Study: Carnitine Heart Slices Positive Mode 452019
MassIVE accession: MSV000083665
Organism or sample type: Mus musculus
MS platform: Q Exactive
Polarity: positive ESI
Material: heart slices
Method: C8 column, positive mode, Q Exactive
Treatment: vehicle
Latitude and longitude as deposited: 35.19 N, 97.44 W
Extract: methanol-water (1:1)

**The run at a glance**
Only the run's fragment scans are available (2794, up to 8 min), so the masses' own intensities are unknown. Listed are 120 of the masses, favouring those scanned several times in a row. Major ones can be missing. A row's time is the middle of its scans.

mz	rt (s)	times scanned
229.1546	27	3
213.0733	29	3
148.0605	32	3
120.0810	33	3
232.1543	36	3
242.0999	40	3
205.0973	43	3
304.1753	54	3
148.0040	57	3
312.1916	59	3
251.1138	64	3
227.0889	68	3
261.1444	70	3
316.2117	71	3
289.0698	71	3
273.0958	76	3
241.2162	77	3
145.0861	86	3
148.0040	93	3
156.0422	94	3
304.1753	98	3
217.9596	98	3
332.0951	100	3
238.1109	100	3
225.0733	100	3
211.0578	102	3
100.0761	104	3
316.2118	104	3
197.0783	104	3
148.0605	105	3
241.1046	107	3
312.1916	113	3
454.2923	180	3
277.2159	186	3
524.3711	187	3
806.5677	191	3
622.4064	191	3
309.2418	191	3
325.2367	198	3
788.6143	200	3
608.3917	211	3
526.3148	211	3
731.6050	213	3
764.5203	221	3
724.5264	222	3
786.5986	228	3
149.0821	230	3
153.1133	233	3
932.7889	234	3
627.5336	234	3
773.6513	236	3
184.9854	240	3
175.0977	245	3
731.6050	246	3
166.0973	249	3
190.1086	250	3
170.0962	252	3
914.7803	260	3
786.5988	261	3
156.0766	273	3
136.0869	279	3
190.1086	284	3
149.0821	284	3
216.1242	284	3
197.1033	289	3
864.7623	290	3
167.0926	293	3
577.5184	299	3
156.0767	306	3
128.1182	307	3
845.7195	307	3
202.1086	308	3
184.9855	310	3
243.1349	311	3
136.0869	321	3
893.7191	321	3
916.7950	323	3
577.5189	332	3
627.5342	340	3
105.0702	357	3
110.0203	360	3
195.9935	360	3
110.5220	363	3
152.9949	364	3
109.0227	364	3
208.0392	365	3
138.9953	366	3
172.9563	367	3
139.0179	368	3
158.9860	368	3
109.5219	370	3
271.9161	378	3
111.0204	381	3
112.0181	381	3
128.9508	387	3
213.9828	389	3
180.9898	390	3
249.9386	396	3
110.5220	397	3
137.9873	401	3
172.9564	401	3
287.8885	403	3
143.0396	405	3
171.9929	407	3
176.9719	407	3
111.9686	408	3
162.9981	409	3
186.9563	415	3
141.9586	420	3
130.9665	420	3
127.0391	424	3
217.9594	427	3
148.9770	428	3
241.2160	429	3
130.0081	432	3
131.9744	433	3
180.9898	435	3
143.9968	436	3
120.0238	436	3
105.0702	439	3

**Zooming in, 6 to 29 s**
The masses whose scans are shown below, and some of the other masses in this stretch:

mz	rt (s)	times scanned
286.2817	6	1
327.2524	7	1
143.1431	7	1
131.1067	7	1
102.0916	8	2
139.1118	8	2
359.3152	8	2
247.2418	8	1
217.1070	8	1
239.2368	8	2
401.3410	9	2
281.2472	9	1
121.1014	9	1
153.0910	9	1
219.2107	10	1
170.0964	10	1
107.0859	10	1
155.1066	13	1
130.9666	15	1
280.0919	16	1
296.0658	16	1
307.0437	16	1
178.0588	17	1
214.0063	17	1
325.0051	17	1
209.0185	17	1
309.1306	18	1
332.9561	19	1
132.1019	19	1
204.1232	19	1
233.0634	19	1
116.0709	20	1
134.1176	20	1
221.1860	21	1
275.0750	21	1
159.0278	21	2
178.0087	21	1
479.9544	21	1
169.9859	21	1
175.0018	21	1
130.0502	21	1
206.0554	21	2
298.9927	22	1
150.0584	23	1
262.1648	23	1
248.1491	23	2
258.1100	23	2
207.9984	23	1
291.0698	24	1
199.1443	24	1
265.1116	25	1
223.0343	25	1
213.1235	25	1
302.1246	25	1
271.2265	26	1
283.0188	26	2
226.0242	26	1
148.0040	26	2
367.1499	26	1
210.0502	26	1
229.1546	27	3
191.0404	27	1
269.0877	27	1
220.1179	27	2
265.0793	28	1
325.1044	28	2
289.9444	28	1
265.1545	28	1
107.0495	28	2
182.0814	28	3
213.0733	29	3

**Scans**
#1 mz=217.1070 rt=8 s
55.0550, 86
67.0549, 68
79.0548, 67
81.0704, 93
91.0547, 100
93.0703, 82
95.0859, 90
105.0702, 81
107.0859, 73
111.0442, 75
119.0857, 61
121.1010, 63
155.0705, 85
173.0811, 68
Ion formula probably C10H17O5+. Estimated probability 0.59.
Annotated peaks:
  m/z 55.0550 C4H7+
  m/z 67.0549 C5H7+
  m/z 79.0548 C6H7+
  m/z 81.0704 C6H9+
  m/z 91.0547 C7H7+
  m/z 93.0703 C7H9+
  m/z 95.0859 C7H11+
  m/z 105.0702 C8H9+
  m/z 107.0859 C8H11+
  m/z 111.0442 C6H7O2+
  m/z 119.0857 C9H11+
  m/z 121.1010 C9H13+ loss of CH4O5
  m/z 155.0705 C8H11O3+ loss of C2H6O2
  m/z 173.0811 C8H13O4+ loss of C2H4O

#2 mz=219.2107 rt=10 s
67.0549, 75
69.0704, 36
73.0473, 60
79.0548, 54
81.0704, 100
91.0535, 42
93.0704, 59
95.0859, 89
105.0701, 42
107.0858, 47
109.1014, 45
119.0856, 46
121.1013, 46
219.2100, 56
Ion formula C16H27+; adduct and structure open. Estimated probability 1.00.
Annotated peaks:
  m/z 67.0549 C5H7+
  m/z 69.0704 C5H9+
  m/z 79.0548 C6H7+
  m/z 81.0704 C6H9+
  m/z 91.0535 C7H7+
  m/z 93.0704 C7H9+
  m/z 95.0859 C7H11+
  m/z 105.0701 C8H9+
  m/z 107.0858 C8H11+
  m/z 109.1014 C8H13+
  m/z 119.0856 C9H11+
  m/z 121.1013 C9H13+ loss of C7H14
  m/z 219.2100 C16H27+ precursor
Ranked candidates for C16H28O [M+H-H2O]+:
  0.08 1-(2-ethylcyclopropyl)undeca-2,4-dien-6-ol, CCCCCC(O)C=CC=CCC1CC1CC
  0.04 CCC=CCC=CC=CC(O)CCCCCC (in silico)
  0.88 not listed

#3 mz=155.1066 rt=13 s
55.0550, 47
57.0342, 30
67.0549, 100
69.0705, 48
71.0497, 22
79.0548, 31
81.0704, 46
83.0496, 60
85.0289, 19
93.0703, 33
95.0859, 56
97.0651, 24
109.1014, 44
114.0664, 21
C9H15O2+; most likely C9H14O2 as [M+H]+. No structure assigned. Estimated probability 0.82.
Annotated peaks:
  m/z 55.0550 C4H7+
  m/z 57.0342 C3H5O+ loss of C6H10O
  m/z 67.0549 C5H7+ loss of C4H8O2
  m/z 69.0705 C5H9+ loss of C4H6O2
  m/z 71.0497 C4H7O+ loss of C5H8O
  m/z 79.0548 C6H7+ loss of C3H8O2
  m/z 81.0704 C6H9+ loss of C3H6O2
  m/z 83.0496 C5H7O+ loss of C4H8O
  m/z 85.0289 C4H5O2+ loss of C5H10
  m/z 93.0703 C7H9+ loss of C2H6O2
  m/z 95.0859 C7H11+ loss of C2H4O2
  m/z 97.0651 C6H9O+ loss of C3H6O
  m/z 109.1014 C8H13+ loss of CH2O2

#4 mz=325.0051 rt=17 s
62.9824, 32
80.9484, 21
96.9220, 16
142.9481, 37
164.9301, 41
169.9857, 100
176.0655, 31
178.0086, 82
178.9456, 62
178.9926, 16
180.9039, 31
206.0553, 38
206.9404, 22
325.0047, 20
Unknown.

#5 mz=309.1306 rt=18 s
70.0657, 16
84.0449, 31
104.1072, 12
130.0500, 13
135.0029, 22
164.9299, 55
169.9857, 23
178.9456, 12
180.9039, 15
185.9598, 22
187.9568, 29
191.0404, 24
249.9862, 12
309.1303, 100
Ion formula probably C11H21N2O8+. This scan alone may not settle the call.

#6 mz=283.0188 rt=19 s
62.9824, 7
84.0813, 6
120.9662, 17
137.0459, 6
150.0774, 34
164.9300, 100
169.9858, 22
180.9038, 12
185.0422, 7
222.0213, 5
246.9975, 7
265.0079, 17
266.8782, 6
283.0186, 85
Ion formula probably C6H13NaO9P+. Much of the strong signal is not assigned to this ion.

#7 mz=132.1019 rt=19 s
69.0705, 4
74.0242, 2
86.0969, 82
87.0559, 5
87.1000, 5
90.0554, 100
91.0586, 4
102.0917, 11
[M+H]+ of C6H13NO2; a weak lead is Leucine, CC(C)CC(N)C(=O)O or something close to it. Estimated probability 0.63.
Annotated peaks:
  m/z 86.0969 C5H12N+ loss of CH2O2
  m/z 90.0554 C3H8NO2+ loss of C3H6
  m/z 102.0917 C5H12NO+ loss of CH2O

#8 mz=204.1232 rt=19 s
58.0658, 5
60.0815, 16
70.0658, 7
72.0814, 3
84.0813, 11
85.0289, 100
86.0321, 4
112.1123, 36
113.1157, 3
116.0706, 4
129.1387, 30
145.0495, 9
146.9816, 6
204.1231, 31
[M]+ of C9H18NO4; a weak lead is Acetylcarnitine, CC(=O)OC(CC(=O)O)C[N+](C)(C)C or something close to it. Estimated probability 0.69.
Annotated peaks:
  m/z 58.0658 C3H8N+
  m/z 60.0815 C3H10N+
  m/z 70.0658 C4H8N+
  m/z 84.0813 C5H10N+
  m/z 85.0289 C4H5O2+
  m/z 112.1123 C7H14N+ loss of C2H4O4
  m/z 145.0495 C6H9O4+ loss of C3H9N
  m/z 204.1231 C9H18NO4+ precursor

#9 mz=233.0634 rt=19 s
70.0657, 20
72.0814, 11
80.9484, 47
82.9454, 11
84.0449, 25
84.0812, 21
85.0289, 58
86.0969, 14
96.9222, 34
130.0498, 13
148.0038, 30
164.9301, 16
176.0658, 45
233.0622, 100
Fragments with one fitting formula: 130.0498 C5H8NO3+, 84.0449 C4H6NO+, 70.0657 C4H8N+. Commonly read as 84.0449 (glutamate or glutamine fragment), 70.0657 (proline immonium), though other structures fit.

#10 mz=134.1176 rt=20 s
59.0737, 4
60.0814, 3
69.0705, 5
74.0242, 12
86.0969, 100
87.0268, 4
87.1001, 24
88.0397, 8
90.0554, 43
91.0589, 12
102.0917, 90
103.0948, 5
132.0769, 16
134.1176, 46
Ion formula probably C6H16NO2+. This ion alone may not settle the call. Estimated probability 0.83.
Annotated peaks:
  m/z 69.0705 C5H9+
  m/z 134.1176 C6H16NO2+ precursor

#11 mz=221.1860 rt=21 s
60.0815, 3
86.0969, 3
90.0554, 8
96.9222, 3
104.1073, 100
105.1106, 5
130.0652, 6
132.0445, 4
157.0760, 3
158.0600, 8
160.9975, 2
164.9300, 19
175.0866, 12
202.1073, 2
Formula candidates: C10H25N2O3+ 0.10. Fragments with one fitting formula: 104.1073 C5H14NO+, 90.0554 C3H8NO2+. Commonly read as 104.1073 (choline), though other structures fit.

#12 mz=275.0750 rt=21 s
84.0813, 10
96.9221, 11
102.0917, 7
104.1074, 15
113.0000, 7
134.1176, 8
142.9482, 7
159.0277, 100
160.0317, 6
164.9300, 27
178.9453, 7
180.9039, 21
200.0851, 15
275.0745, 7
[M+Na]+ of C10H12N4O4; probably Deoxyinosine, O=c1[nH]cnc2c1ncn2C1CC(O)C(CO)O1 or a near isomer. Estimated probability 0.75.
Annotated peaks:
  m/z 84.0813 C5H10N+
  m/z 159.0277 C5H4N4NaO+
  m/z 275.0745 C10H12N4NaO4+ precursor
Ranked candidates for C10H12N4O4 [M+Na]+:
  0.46 Deoxyinosine, O=c1[nH]cnc2c1ncn2C1CC(O)C(CO)O1
  0.54 not listed

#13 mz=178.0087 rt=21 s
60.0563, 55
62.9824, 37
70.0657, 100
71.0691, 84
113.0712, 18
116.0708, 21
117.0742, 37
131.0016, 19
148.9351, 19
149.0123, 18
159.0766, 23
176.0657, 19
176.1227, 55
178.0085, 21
No confident match or formula.

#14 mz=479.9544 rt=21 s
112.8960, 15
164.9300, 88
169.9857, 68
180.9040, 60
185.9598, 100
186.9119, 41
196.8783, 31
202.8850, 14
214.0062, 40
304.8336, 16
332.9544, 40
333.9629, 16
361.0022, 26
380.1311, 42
Reads as inorganic or metal-containing ion. Estimated probability 0.65.

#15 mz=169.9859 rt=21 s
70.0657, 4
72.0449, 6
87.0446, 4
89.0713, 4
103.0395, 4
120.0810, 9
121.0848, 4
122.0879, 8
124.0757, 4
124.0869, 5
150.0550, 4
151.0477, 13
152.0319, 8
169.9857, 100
No confident match or formula.

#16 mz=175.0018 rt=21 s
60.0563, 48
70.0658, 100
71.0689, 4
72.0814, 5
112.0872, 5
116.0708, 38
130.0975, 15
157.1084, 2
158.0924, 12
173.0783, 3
Unknown.

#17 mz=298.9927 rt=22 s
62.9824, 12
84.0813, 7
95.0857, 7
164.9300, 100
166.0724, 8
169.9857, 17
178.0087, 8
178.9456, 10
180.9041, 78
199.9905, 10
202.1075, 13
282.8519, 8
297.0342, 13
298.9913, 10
Fragments with one fitting formula: 95.0857 C7H11+, 84.0813 C5H10N+.

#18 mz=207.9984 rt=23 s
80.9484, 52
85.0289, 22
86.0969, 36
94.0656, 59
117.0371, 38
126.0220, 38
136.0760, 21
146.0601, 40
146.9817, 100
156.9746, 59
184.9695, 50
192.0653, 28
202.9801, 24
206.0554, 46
Unassigned.

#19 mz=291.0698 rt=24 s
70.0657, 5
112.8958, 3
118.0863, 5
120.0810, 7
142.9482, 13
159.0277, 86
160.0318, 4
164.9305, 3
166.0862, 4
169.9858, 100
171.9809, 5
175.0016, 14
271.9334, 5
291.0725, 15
Ion formula C10H12N4NaO5+; adduct and structure open. This ion alone may not settle the call.

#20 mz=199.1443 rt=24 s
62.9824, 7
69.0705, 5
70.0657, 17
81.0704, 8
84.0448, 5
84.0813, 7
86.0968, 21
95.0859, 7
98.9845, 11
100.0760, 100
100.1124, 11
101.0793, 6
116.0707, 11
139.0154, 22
Ion formula probably C10H19N2O2+. The call may need more than this one scan. Estimated probability 0.71.
Annotated peaks:
  m/z 69.0705 C5H9+
  m/z 70.0657 C4H8N+
  m/z 81.0704 C6H9+
  m/z 84.0448 C4H6NO+
  m/z 84.0813 C5H10N+
  m/z 86.0968 C5H12N+
  m/z 95.0859 C7H11+
  m/z 100.0760 C5H10NO+ loss of C5H9NO
  m/z 100.1124 C6H14N+ loss of C4H5NO2
  m/z 116.0707 C5H10NO2+ loss of C5H9N

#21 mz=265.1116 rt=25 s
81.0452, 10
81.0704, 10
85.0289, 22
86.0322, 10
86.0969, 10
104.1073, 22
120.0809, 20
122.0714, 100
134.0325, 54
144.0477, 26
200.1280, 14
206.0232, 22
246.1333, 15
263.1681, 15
Ion formula probably C12H17N4OS+.

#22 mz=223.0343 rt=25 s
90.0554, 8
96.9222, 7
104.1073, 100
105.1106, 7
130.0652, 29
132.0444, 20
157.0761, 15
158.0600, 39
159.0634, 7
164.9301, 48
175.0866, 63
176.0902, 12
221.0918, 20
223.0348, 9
Unknown.

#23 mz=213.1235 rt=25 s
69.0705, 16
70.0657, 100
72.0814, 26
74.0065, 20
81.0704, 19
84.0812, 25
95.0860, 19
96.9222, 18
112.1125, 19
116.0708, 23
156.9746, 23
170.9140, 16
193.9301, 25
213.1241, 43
Ion formula probably C10H17N2O3+. Estimated probability 0.66.
Annotated peaks:
  m/z 69.0705 C5H9+
  m/z 70.0657 C4H8N+
  m/z 72.0814 C4H10N+
  m/z 81.0704 C6H9+
  m/z 84.0812 C5H10N+
  m/z 95.0860 C7H11+
  m/z 112.1125 C7H14N+
  m/z 116.0708 C5H10NO2+ loss of C5H7NO
  m/z 213.1241 C10H17N2O3+ precursor

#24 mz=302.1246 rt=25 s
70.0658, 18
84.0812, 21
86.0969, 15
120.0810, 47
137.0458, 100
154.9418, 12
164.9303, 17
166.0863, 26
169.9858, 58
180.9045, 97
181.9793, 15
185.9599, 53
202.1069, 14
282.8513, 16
Fragments with one fitting formula: 120.0810 C8H10N+, 86.0969 C5H12N+, 84.0812 C5H10N+, 70.0658 C4H8N+. Commonly read as 120.0810 (phenylalanine immonium), 86.0969 (leucine or isoleucine immonium), 84.0812 (lysine or pipecolate immonium), though other structures fit.

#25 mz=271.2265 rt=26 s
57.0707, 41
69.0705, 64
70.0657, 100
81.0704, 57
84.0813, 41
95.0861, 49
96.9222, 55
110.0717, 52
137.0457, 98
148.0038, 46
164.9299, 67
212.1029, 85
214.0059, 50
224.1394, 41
Fragments with one fitting formula: 95.0861 C7H11+, 81.0704 C6H9+, 70.0657 C4H8N+, 69.0705 C5H9+, 57.0707 C4H9+. Commonly read as 70.0657 (proline immonium), though other structures fit.

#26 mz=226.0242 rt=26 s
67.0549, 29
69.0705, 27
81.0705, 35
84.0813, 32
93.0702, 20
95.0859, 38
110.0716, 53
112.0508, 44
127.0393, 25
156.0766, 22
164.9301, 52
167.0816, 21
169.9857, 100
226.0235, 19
Fragments with one fitting formula: 112.0508 C4H6N3O+.

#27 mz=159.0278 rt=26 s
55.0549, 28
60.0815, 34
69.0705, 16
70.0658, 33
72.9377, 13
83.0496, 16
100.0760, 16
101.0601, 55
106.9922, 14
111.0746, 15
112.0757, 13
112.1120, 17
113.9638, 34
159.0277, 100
Fragments with one fitting formula: 83.0496 C5H7O+, 55.0549 C4H7+.

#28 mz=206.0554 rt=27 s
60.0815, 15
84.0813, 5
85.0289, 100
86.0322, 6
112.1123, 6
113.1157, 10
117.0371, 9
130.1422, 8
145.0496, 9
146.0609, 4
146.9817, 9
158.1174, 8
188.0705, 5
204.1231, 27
Ion formula C5H14NNaO4P+; adduct and structure open. This ion alone may not settle the call.

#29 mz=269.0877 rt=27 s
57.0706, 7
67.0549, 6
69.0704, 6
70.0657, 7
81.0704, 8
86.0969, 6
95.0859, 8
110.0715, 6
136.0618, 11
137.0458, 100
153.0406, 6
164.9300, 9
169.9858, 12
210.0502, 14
[M+H]+ of C10H12N4O5, probably Inosine, O=c1nc[nH]c2c1ncn2C1OC(CO)C(O)C1O. Estimated probability 0.73.
Annotated peaks:
  m/z 57.0706 C4H9+
  m/z 67.0549 C5H7+
  m/z 69.0704 C5H9+
  m/z 70.0657 C4H8N+
  m/z 81.0704 C6H9+
  m/z 95.0859 C7H11+
  m/z 110.0715 C5H8N3+
  m/z 136.0618 C4H10NO4+
  m/z 137.0458 C5H5N4O+ from *n1cnc2c(=O)nc[nH]c21
  m/z 153.0406 C5H5N4O2+
Ranked candidates for C10H12N4O5 [M+H]+:
  0.73 Inosine, O=c1nc[nH]c2c1ncn2C1OC(CO)C(O)C1O
  0.16 Allopurinol riboside, OCC1OC(n2ncc3c(O)ncnc32)C(O)C1O
  0.11 not listed

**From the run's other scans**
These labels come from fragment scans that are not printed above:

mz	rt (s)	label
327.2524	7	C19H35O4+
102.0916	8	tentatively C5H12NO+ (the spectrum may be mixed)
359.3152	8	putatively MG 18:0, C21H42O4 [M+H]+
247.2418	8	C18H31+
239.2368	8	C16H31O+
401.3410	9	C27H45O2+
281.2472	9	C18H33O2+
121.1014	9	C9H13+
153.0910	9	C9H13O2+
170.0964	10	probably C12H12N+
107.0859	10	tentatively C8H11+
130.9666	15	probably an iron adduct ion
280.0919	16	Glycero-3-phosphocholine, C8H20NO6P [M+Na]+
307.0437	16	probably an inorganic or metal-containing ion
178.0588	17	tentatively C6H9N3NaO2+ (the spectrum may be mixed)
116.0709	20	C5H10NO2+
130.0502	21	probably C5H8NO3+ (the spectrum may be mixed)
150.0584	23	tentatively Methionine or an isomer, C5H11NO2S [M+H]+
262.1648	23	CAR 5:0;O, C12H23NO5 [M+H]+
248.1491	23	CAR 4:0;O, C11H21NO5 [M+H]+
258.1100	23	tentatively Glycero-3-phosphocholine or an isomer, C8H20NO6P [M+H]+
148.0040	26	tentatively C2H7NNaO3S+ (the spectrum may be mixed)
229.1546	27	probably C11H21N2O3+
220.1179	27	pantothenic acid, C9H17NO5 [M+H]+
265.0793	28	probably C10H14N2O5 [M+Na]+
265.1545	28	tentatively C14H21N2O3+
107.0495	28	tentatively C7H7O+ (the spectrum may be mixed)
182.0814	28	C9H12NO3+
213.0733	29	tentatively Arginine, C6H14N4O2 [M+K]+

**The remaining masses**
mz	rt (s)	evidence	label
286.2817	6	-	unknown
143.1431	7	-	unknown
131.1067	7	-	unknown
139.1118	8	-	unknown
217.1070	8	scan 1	tentatively C10H17O5+
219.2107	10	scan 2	C16H27+
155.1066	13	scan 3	probably C9H14O2 [M+H]+
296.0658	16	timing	probably [M+K]+ of the molecule that gives 280.0919 (Glycero-3-phosphocholine)
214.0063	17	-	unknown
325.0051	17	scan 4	unknown
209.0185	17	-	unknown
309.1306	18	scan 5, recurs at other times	tentatively C11H21N2O8+ (perhaps background, or a peak's tail)
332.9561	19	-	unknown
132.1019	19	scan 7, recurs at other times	tentatively Leucine or an isomer, C6H13NO2 [M+H]+ (perhaps background, or a peak's tail)
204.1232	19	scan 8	tentatively Acetylcarnitine or an isomer, C9H18NO4 [M]+
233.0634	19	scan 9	unknown
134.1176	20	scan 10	tentatively C6H16NO2+
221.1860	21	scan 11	unknown
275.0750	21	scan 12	likely Deoxyinosine or an isomer, C10H12N4O4 [M+Na]+
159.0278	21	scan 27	unknown
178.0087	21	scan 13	unknown
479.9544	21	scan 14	probably an inorganic or metal-containing ion
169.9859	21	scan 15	unknown
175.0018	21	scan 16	unknown
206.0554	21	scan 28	probably C5H14NNaO4P+
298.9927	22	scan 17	unknown
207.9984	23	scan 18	unknown
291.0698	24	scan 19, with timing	probably [M+Na]+ of the molecule that gives 269.0877 (likely Inosine)
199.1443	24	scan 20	tentatively C10H19N2O2+
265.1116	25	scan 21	tentatively C12H17N4OS+
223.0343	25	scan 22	unknown
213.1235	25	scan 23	tentatively C10H17N2O3+
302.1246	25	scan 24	unknown
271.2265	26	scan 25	unknown
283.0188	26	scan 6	tentatively C6H13NaO9P+ (the spectrum may be mixed)
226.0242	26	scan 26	unknown
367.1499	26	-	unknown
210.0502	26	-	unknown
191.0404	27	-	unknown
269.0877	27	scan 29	likely Inosine, C10H12N4O5 [M+H]+
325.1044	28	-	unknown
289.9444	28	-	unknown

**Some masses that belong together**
- At 16 s, 2 masses probably come from one molecule, Glycero-3-phosphocholine (C8H20NO6P): 280.0919 [M+Na]+ and 296.0658 [M+K]+.
- At 27 s, 2 masses probably come from one molecule, likely Inosine (C10H12N4O5): 269.0877 [M+H]+ and 291.0698 [M+Na]+.